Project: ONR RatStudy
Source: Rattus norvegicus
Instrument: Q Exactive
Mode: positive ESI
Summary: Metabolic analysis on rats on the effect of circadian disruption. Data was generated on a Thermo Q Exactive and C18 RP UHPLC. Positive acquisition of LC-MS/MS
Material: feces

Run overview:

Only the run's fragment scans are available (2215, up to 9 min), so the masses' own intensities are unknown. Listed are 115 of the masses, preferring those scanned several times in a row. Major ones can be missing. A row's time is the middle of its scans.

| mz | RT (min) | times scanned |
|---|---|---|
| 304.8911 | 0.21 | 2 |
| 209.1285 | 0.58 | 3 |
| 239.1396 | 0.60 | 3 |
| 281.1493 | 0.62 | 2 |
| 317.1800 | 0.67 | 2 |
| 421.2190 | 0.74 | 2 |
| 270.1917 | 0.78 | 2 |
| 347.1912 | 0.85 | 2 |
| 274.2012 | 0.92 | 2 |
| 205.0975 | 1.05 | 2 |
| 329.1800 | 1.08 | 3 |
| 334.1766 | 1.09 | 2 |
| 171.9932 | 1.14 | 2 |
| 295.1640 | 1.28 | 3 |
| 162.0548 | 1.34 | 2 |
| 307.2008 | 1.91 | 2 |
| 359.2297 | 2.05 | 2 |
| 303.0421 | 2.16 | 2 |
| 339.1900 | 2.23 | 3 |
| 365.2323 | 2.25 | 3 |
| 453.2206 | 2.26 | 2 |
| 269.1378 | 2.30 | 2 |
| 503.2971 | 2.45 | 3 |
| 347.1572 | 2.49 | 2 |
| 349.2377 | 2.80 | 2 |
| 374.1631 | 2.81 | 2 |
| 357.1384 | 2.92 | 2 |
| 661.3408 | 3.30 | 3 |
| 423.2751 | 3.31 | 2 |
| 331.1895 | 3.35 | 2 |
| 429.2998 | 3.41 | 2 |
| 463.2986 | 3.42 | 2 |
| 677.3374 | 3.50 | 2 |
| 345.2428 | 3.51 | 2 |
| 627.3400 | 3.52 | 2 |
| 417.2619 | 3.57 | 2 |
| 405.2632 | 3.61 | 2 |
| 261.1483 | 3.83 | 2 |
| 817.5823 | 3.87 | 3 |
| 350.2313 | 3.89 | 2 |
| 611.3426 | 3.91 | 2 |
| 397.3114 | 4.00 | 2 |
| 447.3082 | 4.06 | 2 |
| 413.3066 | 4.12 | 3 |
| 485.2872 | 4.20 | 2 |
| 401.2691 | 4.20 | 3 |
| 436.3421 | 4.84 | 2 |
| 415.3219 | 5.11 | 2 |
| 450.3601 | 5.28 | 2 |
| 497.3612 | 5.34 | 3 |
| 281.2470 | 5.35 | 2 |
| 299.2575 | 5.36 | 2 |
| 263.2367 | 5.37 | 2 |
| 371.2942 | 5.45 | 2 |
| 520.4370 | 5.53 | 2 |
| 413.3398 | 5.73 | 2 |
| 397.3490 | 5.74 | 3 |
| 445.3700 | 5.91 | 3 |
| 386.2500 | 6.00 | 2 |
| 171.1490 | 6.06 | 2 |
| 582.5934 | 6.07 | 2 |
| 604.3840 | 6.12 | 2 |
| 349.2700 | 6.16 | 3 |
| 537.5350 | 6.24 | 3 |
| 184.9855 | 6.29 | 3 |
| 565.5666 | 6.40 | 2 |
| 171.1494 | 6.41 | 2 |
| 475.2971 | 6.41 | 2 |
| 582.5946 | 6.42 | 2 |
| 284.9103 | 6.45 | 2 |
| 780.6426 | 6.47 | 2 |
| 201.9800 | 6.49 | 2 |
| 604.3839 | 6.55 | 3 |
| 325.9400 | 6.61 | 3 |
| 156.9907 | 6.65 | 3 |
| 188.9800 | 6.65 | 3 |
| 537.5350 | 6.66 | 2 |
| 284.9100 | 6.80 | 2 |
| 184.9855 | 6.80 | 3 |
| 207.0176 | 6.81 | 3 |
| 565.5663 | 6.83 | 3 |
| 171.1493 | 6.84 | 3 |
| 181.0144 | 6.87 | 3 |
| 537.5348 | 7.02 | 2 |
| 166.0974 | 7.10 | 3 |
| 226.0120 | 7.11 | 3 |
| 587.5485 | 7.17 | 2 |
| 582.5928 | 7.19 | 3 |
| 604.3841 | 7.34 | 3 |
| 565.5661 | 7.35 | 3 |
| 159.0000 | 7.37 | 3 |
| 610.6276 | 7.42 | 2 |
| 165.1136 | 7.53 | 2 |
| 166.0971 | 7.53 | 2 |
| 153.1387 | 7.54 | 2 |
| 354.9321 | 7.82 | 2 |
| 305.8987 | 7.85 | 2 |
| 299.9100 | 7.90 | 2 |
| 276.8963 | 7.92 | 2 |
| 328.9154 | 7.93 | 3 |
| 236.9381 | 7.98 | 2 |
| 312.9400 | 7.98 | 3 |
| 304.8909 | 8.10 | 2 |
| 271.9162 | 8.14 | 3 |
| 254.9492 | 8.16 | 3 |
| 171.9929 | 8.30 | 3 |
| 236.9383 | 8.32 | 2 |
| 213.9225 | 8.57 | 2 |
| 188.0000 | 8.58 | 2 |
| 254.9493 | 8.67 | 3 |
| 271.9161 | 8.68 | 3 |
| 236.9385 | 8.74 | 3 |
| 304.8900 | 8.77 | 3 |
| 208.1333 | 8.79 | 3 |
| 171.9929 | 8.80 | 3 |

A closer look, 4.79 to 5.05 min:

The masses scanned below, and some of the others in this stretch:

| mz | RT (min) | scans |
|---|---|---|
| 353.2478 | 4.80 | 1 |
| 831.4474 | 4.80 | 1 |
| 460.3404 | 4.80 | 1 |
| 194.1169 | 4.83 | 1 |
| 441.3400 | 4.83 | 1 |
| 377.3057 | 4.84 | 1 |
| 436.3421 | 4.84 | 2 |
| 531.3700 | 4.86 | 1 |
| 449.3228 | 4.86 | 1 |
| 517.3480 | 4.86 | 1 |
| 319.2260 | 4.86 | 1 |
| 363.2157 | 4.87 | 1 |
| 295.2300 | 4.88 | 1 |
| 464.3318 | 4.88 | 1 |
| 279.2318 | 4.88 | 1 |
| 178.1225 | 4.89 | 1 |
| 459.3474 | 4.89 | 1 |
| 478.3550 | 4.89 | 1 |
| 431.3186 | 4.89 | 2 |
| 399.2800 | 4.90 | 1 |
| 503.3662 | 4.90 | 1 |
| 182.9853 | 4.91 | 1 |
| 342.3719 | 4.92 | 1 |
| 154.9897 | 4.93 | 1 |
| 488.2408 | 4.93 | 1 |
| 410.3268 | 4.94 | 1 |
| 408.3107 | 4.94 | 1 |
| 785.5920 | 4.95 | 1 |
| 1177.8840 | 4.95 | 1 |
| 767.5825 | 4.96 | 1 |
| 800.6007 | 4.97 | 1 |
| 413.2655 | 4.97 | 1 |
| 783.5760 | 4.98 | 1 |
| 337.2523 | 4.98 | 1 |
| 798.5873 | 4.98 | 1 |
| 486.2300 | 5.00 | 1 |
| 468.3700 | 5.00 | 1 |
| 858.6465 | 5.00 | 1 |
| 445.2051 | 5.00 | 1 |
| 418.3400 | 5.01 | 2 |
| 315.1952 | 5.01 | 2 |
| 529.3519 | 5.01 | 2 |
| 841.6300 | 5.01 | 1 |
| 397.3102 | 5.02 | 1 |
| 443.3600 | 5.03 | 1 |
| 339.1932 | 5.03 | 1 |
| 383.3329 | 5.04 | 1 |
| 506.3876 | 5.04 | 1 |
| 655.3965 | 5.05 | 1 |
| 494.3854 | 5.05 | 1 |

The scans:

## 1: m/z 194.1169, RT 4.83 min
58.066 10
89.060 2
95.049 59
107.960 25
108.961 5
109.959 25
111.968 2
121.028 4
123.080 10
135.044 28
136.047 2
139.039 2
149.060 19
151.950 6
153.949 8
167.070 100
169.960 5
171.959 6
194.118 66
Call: Ion C11H16NO2+, likely [M+H]+ of C11H15NO2; structure open.

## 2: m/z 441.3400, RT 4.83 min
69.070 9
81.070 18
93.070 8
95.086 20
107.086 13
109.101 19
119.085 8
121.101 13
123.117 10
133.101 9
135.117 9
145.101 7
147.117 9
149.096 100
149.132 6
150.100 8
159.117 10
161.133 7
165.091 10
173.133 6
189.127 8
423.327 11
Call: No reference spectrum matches. Formula candidates: C26H49O3S+ 0.49. Small ions: 173.133 C13H17+, 161.133 C12H17+, 159.117 C12H15+, 149.132 C11H17+, 147.117 C11H15+, 145.101 C11H13+, 135.117 C10H15+, 133.101 C10H13+, 123.117 C9H15+, 119.085 C9H11+, 109.101 C8H13+, 107.086 C8H11+, 95.086 C7H11+, 93.070 C7H9+, 81.070 C6H9+, 69.070 C5H9+.

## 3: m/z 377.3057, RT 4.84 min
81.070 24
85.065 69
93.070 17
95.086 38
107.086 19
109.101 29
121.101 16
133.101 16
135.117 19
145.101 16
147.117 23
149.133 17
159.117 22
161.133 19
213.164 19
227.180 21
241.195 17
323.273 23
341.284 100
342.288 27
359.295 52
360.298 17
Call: The ion is C24H41O3+. Estimated probability 1.00. Likely class: Steroids and steroid derivatives.
Annotated peaks: m/z 81.070 C6H9+; m/z 85.065 C5H9O+; m/z 93.070 C7H9+; m/z 95.086 C7H11+; m/z 107.086 C8H11+; m/z 109.101 C8H13+; m/z 133.101 C10H13+; m/z 135.117 C10H15+; m/z 145.101 C11H13+; m/z 147.117 C11H15+; m/z 149.133 C11H17+; m/z 159.117 C12H15+; m/z 161.133 C12H17+; m/z 323.273 C24H35+ (3 H2O lost); m/z 341.284 C24H37O+ (2 H2O lost); m/z 359.295 C24H39O2+ (H2O lost)

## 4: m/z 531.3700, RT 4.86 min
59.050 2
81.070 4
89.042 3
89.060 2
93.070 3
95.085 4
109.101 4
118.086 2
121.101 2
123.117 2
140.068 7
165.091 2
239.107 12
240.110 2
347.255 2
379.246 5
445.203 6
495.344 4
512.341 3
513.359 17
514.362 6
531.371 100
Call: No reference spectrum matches. Formula: undetermined. Losses from the precursor: H2O to 513.359. Small ions: 123.117 C9H15+, 118.086 C5H12NO2+, 109.101 C8H13+, 95.085 C7H11+, 93.070 C7H9+, 89.060 C4H9O2+, 81.070 C6H9+, 59.050 C3H7O+.

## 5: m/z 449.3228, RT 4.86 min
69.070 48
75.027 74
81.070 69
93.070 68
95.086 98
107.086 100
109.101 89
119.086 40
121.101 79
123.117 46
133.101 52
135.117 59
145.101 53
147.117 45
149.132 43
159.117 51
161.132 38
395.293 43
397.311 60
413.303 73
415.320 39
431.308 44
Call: The ion is C27H45O5+. Estimated probability 1.00.
Annotated peaks: m/z 69.070 C5H9+; m/z 81.070 C6H9+; m/z 93.070 C7H9+; m/z 95.086 C7H11+; m/z 107.086 C8H11+; m/z 109.101 C8H13+; m/z 119.086 C9H11+; m/z 123.117 C9H15+; m/z 133.101 C10H13+; m/z 135.117 C10H15+; m/z 145.101 C11H13+; m/z 147.117 C11H15+; m/z 149.132 C11H17+; m/z 159.117 C12H15+; m/z 161.132 C12H17+; m/z 395.293 C27H39O2+ (3 H2O lost); m/z 413.303 C27H41O3+ (2 H2O lost)

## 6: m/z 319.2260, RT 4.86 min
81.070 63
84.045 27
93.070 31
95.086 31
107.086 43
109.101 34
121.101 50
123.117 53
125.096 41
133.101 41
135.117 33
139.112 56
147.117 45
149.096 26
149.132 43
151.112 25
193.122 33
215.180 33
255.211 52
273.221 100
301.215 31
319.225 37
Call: The ion is C20H31O3+. Estimated probability 1.00.
Annotated peaks: m/z 81.070 C6H9+; m/z 93.070 C7H9+; m/z 95.086 C7H11+; m/z 107.086 C8H11+; m/z 109.101 C8H13+; m/z 123.117 C9H15+ (C11H16O3 lost); m/z 125.096 C8H13O+ (C12H18O2 lost); m/z 133.101 C10H13+ (C10H18O3 lost); m/z 135.117 C10H15+ (C10H16O3 lost); m/z 139.112 C9H15O+ (C11H16O2 lost); m/z 147.117 C11H15+ (C9H16O3 lost); m/z 149.096 C10H13O+ (C10H18O2 lost); m/z 149.132 C11H17+ (C9H14O3 lost); m/z 151.112 C10H15O+ (C10H16O2 lost); m/z 193.122 C12H17O2+ (C8H14O lost); m/z 215.180 C16H23+ (C4H8O3 lost); m/z 255.211 C19H27+ (CH2O2 + H2O lost); m/z 273.221 C19H29O+ (CH2O2 lost); m/z 301.215 C20H29O2+ (H2O lost); m/z 319.225 C20H31O3+ precursor

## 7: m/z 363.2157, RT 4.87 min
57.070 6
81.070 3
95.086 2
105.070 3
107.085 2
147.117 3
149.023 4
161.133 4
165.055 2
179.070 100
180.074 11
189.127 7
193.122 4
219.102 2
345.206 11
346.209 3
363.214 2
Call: Ion C21H31O5+, likely [M+H]+ of C21H30O5; structure open. Estimated probability 0.88.
Annotated peaks: m/z 57.070 C4H9+; m/z 149.023 C8H5O3+; m/z 179.070 C10H11O3+ (C11H20O2 lost); m/z 189.127 C13H17O+ (C8H14O4 lost); m/z 345.206 C21H29O4+ (H2O lost); m/z 363.214 C21H31O5+ precursor

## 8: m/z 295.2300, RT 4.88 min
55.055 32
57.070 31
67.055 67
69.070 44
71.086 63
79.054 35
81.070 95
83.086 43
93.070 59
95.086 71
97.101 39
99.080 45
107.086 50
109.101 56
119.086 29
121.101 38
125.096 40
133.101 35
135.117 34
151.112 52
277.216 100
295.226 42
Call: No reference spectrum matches. Formula: undetermined. Small ions: 95.086 C7H11+, 93.070 C7H9+, 83.086 C6H11+, 81.070 C6H9+, 79.054 C6H7+, 71.086 C5H11+, 69.070 C5H9+, 67.055 C5H7+, 57.070 C4H9+, 55.055 C4H7+.

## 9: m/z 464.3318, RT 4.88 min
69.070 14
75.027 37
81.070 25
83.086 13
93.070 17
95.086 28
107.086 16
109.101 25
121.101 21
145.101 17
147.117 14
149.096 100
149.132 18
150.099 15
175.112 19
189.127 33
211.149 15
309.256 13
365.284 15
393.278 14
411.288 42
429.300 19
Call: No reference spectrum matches. Formula: undetermined. Small ions: 149.132 C11H17+, 147.117 C11H15+, 145.101 C11H13+, 109.101 C8H13+, 107.086 C8H11+, 95.086 C7H11+, 93.070 C7H9+, 83.086 C6H11+, 81.070 C6H9+, 69.070 C5H9+.

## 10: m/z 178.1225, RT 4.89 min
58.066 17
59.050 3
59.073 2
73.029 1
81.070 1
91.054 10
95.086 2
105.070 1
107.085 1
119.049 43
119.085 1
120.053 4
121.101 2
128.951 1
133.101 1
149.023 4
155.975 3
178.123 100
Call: [M]+ of C11H16NO; best candidate, uncertain: trimethyl(phenacyl)azanium, C[N+](C)(C)CC(=O)c1ccccc1. Estimated probability 0.60.
Possible structures for C11H16NO [M]+ (probability): trimethyl(phenacyl)azanium, C[N+](C)(C)CC(=O)c1ccccc1 0.60; something else 0.40
Annotated peaks: m/z 58.066 C3H8N+ (C8H8O lost); m/z 59.050 C3H7O+ (C8H9N lost); m/z 91.054 C7H7+ (C4H9NO lost); m/z 95.086 C7H11+ (C4H5NO lost); m/z 119.049 C8H7O+ (C3H9N lost); m/z 178.123 C11H16NO+ precursor

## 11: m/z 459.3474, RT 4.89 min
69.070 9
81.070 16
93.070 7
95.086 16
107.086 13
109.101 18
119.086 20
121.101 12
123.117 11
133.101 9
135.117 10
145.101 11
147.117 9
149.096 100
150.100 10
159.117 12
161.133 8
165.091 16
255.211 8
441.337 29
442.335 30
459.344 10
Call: Tentative composition C29H47O4+. Estimated probability 0.52.
Annotated peaks: m/z 69.070 C5H9+; m/z 81.070 C6H9+; m/z 93.070 C7H9+; m/z 95.086 C7H11+; m/z 107.086 C8H11+; m/z 109.101 C8H13+; m/z 119.086 C9H11+; m/z 123.117 C9H15+; m/z 133.101 C10H13+; m/z 135.117 C10H15+; m/z 145.101 C11H13+; m/z 147.117 C11H15+; m/z 149.096 C10H13O+; m/z 159.117 C12H15+; m/z 161.133 C12H17+; m/z 165.091 C10H13O2+; m/z 255.211 C19H27+; m/z 441.337 C29H45O3+ (H2O lost); m/z 459.344 C29H47O4+ precursor

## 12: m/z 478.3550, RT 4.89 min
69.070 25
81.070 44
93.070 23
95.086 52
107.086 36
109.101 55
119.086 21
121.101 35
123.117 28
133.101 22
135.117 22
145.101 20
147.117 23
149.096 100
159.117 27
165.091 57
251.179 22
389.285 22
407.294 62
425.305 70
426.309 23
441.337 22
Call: Tentative composition C28H48NO5+. Another ion of the same compound would help confirm this. Estimated probability 0.54.
Annotated peaks: m/z 69.070 C5H9+; m/z 81.070 C6H9+; m/z 93.070 C7H9+; m/z 95.086 C7H11+; m/z 107.086 C8H11+; m/z 109.101 C8H13+; m/z 119.086 C9H11+; m/z 123.117 C9H15+; m/z 133.101 C10H13+; m/z 135.117 C10H15+; m/z 145.101 C11H13+; m/z 147.117 C11H15+; m/z 149.096 C10H13O+; m/z 159.117 C12H15+; m/z 165.091 C10H13O2+; m/z 251.179 C19H23+; m/z 389.285 C28H37O+; m/z 407.294 C28H39O2+; m/z 425.305 C28H41O3+ (2 H2O + NH3 lost)

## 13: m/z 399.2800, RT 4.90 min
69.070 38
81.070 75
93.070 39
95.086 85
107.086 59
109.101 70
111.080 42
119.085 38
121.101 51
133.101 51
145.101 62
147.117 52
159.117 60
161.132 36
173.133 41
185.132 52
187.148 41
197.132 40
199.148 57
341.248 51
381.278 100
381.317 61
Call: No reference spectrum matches. Formula: undetermined. Small ions: 173.133 C13H17+, 161.132 C12H17+, 159.117 C12H15+, 147.117 C11H15+, 145.101 C11H13+, 133.101 C10H13+, 119.085 C9H11+, 109.101 C8H13+, 107.086 C8H11+, 95.086 C7H11+, 93.070 C7H9+, 81.070 C6H9+, 69.070 C5H9+.

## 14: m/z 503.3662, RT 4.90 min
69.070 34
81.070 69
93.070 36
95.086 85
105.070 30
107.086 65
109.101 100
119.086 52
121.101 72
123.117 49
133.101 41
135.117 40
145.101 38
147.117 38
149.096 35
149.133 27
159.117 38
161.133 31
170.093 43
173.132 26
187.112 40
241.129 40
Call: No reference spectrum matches. Formula: undetermined. Small ions: 173.132 C13H17+, 161.133 C12H17+, 159.117 C12H15+, 149.133 C11H17+, 147.117 C11H15+, 145.101 C11H13+, 135.117 C10H15+, 133.101 C10H13+, 123.117 C9H15+, 119.086 C9H11+, 109.101 C8H13+, 107.086 C8H11+, 105.070 C8H9+, 95.086 C7H11+, 93.070 C7H9+, 81.070 C6H9+, 69.070 C5H9+.

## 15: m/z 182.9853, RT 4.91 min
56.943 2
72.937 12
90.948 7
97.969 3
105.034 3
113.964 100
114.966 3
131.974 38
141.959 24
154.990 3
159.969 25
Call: Reads as inorganic or metal-containing ion. Estimated probability 0.80.

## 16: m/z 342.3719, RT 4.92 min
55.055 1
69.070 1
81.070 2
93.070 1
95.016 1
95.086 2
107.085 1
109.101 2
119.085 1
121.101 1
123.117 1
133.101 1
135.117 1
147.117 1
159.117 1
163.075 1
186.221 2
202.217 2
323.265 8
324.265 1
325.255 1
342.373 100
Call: Tentative composition C22H48NO+.

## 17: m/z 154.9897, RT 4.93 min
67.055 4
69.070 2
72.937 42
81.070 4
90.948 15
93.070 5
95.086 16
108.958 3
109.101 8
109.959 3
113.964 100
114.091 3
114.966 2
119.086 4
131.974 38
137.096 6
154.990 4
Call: Reads as iron adduct ion (FeC4H7N2O+). Estimated probability 0.96.

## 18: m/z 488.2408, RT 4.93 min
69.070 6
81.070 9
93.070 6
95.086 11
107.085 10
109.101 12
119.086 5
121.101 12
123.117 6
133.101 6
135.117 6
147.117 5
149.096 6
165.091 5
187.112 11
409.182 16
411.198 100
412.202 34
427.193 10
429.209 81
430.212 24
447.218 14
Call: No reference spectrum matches. Formula: undetermined. Small ions: 147.117 C11H15+, 135.117 C10H15+, 133.101 C10H13+, 123.117 C9H15+, 119.086 C9H11+, 109.101 C8H13+, 107.085 C8H11+, 95.086 C7H11+, 93.070 C7H9+, 81.070 C6H9+, 69.070 C5H9+.

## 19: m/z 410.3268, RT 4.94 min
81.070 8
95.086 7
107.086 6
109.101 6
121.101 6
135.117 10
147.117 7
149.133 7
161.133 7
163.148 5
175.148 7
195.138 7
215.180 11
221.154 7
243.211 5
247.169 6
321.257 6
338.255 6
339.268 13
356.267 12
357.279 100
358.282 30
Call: C24H40O4, seen as [M+NH4]+. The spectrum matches Deoxycholic acid, CC(CCC(=O)O)C1CCC2C3CCC4CC(O)CCC4(C)C3CC(O)C12C (MSI level 2). The isomer ChenoDeoxyCholic acid (CC(CCC(=O)O)C1CCC2C3C(O)CC4CC(O)CCC4(C)C3CCC12C) fits about as well. Belongs to Steroids and steroid derivatives.
Annotated peaks: m/z 81.070 C6H9+; m/z 95.086 C7H11+; m/z 107.086 C8H11+; m/z 109.101 C8H13+; m/z 135.117 C10H15+; m/z 147.117 C11H15+; m/z 149.133 C11H17+; m/z 161.133 C12H17+; m/z 163.148 C12H19+; m/z 175.148 C13H19+; m/z 195.138 C12H19O2+; m/z 215.180 C16H23+; m/z 221.154 C14H21O2+ (C10H23NO2 lost); m/z 321.257 C24H33+; m/z 339.268 C24H35O+; m/z 357.279 C24H37O2+ (2 H2O + NH3 lost)

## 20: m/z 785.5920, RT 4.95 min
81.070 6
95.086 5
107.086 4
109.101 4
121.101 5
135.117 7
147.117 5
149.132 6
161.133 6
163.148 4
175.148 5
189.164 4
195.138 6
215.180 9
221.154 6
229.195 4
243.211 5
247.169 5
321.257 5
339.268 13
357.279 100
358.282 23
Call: Elutes with scan 19, and the two masses fit one molecule, C24H40O4, as [M+NH4]+ there and [2M+H]+ here. The ion is then C48H81O8+.
Annotated peaks: m/z 81.070 C6H9+; m/z 95.086 C7H11+; m/z 107.086 C8H11+; m/z 135.117 C10H15+; m/z 147.117 C11H15+; m/z 149.132 C11H17+; m/z 161.133 C12H17+; m/z 163.148 C12H19+; m/z 175.148 C13H19+; m/z 189.164 C14H21+; m/z 195.138 C12H19O2+; m/z 215.180 C16H23+; m/z 221.154 C14H21O2+; m/z 229.195 C17H25+; m/z 243.211 C18H27+; m/z 247.169 C16H23O2+; m/z 321.257 C24H33+; m/z 339.268 C24H35O+; m/z 357.279 C24H37O2+

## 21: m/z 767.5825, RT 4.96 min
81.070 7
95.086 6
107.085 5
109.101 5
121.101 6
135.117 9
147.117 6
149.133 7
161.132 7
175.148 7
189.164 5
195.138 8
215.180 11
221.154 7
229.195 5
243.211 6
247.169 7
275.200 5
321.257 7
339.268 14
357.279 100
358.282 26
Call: Tentatively CC(CCC(=O)OC1CCC2(C)C(CCC3C2CC(O)C2(C)C(C(C)CCC(=O)O)CCC32)C1)C1CCC2C3CCC4CC(O)CCC4(C)C3CC(O)C12C or a related isomer (C48H78O7, [M+H]+). Estimated probability 0.51. Likely class: Steroids and steroid derivatives.
Annotated peaks: m/z 81.070 C6H9+; m/z 95.086 C7H11+; m/z 107.085 C8H11+; m/z 109.101 C8H13+; m/z 135.117 C10H15+; m/z 147.117 C11H15+; m/z 149.133 C11H17+; m/z 161.132 C12H17+; m/z 175.148 C13H19+; m/z 189.164 C14H21+; m/z 195.138 C12H19O2+; m/z 215.180 C16H23+; m/z 221.154 C14H21O2+; m/z 229.195 C17H25+; m/z 243.211 C18H27+; m/z 247.169 C16H23O2+; m/z 275.200 C18H27O2+; m/z 321.257 C24H33+; m/z 339.268 C24H35O+; m/z 357.279 C24H37O2+

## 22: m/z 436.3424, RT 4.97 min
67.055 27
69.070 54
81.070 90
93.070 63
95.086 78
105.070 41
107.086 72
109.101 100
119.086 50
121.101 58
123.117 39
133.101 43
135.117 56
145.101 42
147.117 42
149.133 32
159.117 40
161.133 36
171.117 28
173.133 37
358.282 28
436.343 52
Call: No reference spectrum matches. Formula candidates: C26H46NO4+ 0.78. Top candidate: [M+H]+ of C26H45NO4. Under C26H46NO4+: fragments: 173.133 C13H17+, 171.117 C13H15+, 161.133 C12H17+, 159.117 C12H15+, 149.133 C11H17+, 147.117 C11H15+, 145.101 C11H13+, 135.117 C10H15+, 133.101 C10H13+, 123.117 C9H15+, 119.086 C9H11+, 109.101 C8H13+, 107.086 C8H11+, 105.070 C8H9+, 95.086 C7H11+, 93.070 C7H9+, 81.070 C6H9+, 69.070 C5H9+, 67.055 C5H7+.

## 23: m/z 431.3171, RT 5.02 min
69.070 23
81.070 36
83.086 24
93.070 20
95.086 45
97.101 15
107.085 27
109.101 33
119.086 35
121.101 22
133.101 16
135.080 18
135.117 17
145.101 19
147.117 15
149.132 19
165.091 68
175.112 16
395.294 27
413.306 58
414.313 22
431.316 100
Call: The ion is C27H43O4+. This scan alone may not settle the call. Estimated probability 0.97.
Annotated peaks: m/z 69.070 C5H9+; m/z 81.070 C6H9+; m/z 83.086 C6H11+; m/z 93.070 C7H9+; m/z 95.086 C7H11+; m/z 97.101 C7H13+; m/z 107.085 C8H11+; m/z 109.101 C8H13+; m/z 119.086 C9H11+; m/z 133.101 C10H13+; m/z 135.080 C9H11O+; m/z 135.117 C10H15+; m/z 145.101 C11H13+; m/z 147.117 C11H15+; m/z 149.132 C11H17+; m/z 165.091 C10H13O2+; m/z 175.112 C12H15O+; m/z 395.294 C27H39O2+ (2 H2O lost); m/z 413.306 C27H41O3+ (H2O lost); m/z 431.316 C27H43O4+ precursor

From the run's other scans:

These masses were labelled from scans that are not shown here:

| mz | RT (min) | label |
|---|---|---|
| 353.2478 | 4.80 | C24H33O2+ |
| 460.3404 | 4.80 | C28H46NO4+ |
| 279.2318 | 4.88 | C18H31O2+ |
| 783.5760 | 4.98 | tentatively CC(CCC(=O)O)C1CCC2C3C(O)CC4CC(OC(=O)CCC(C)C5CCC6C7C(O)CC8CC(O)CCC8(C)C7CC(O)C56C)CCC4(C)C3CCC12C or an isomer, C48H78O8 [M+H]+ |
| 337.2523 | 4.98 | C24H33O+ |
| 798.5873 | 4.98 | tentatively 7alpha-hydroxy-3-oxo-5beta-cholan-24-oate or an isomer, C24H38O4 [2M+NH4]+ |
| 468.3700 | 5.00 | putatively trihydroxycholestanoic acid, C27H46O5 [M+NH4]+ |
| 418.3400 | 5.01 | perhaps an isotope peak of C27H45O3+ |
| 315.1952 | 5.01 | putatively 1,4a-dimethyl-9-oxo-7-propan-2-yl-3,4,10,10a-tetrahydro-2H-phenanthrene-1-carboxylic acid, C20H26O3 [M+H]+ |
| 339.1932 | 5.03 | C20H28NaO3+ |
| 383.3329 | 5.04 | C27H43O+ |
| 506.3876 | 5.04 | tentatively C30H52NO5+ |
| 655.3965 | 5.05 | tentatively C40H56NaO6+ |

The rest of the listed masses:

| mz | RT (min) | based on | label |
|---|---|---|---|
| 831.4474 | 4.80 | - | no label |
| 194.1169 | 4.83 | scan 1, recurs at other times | probably C11H15NO2 [M+H]+ (perhaps background, or a peak's tail) |
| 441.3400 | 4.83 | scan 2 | no label |
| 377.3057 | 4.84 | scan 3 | C24H41O3+ |
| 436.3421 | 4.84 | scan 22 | no label |
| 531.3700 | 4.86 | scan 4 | no label |
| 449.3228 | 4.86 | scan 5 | C27H45O5+ |
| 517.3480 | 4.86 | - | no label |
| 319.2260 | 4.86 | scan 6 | C20H31O3+ |
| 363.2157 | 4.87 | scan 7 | probably C21H30O5 [M+H]+ |
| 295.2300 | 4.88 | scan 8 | no label |
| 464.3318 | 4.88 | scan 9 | no label |
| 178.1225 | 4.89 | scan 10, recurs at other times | tentatively trimethyl(phenacyl)azanium, C11H16NO [M]+ (perhaps background, or a peak's tail) |
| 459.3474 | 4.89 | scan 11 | tentatively C29H47O4+ |
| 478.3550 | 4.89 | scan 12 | tentatively C28H48NO5+ |
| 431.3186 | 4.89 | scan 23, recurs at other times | probably C27H43O4+ (perhaps background, or a peak's tail) |
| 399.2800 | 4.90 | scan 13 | no label |
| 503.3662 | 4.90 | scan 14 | no label |
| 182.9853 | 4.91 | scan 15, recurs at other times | probably an inorganic or metal-containing ion (perhaps background, or a peak's tail) |
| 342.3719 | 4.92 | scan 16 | tentatively C22H48NO+ |
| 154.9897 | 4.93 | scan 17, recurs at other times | probably an iron adduct ion (perhaps background, or a peak's tail) |
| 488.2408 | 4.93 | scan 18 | no label |
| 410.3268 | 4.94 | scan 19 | putatively Deoxycholic acid or an isomer, C24H40O4 [M+NH4]+ |
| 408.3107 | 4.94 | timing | probably [M+NH4]+ of the molecule that gives 798.5873 (tentatively 7alpha-hydroxy-3-oxo-5beta-cholan-24-oate or an isomer) |
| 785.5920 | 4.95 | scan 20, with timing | probably [2M+H]+ of the molecule that gives 410.3268 (putatively Deoxycholic acid or an isomer) |
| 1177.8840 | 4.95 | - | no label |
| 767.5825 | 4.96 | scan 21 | tentatively CC(CCC(=O)OC1CCC2(C)C(CCC3C2CC(O)C2(C)C(C(C)CCC(=O)O)CCC32)C1)C1CCC2C3CCC4CC(O)CCC4(C)C3CC(O)C12C or an isomer, C48H78O7 [M+H]+ |
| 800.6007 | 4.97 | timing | probably [M+NH4]+ of the molecule that gives 783.5760 (C48H78O8) |
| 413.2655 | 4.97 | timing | probably [M+Na]+ of the molecule that gives 798.5873 (tentatively 7alpha-hydroxy-3-oxo-5beta-cholan-24-oate or an isomer) |
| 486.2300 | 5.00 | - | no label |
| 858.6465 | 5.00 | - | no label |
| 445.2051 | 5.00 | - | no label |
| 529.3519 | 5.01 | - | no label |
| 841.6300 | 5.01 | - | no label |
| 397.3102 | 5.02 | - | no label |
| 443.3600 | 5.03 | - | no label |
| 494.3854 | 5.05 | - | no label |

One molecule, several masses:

- At 4.94 min, 2 masses probably come from one molecule, putatively Deoxycholic acid or an isomer (C24H40O4): 410.3268 [M+NH4]+ and 785.5920 [2M+H]+.
- At 4.98 min, 2 masses probably come from one molecule, tentatively CC(CCC(=O)O)C1CCC2C3C(O)CC4CC(OC(=O)CCC(C)C5CCC6C7C(O)CC8CC(O)CCC8(C)C7CC(O)C56C)CCC4(C)C3CCC12C or an isomer (C48H78O8): 783.5760 [M+H]+ and 800.6007 [M+NH4]+.
- At 4.98 min, 3 masses probably come from one molecule, tentatively 7alpha-hydroxy-3-oxo-5beta-cholan-24-oate or an isomer (C24H38O4): 798.5873 [2M+NH4]+, 413.2655 [M+Na]+ and 408.3107 [M+NH4]+.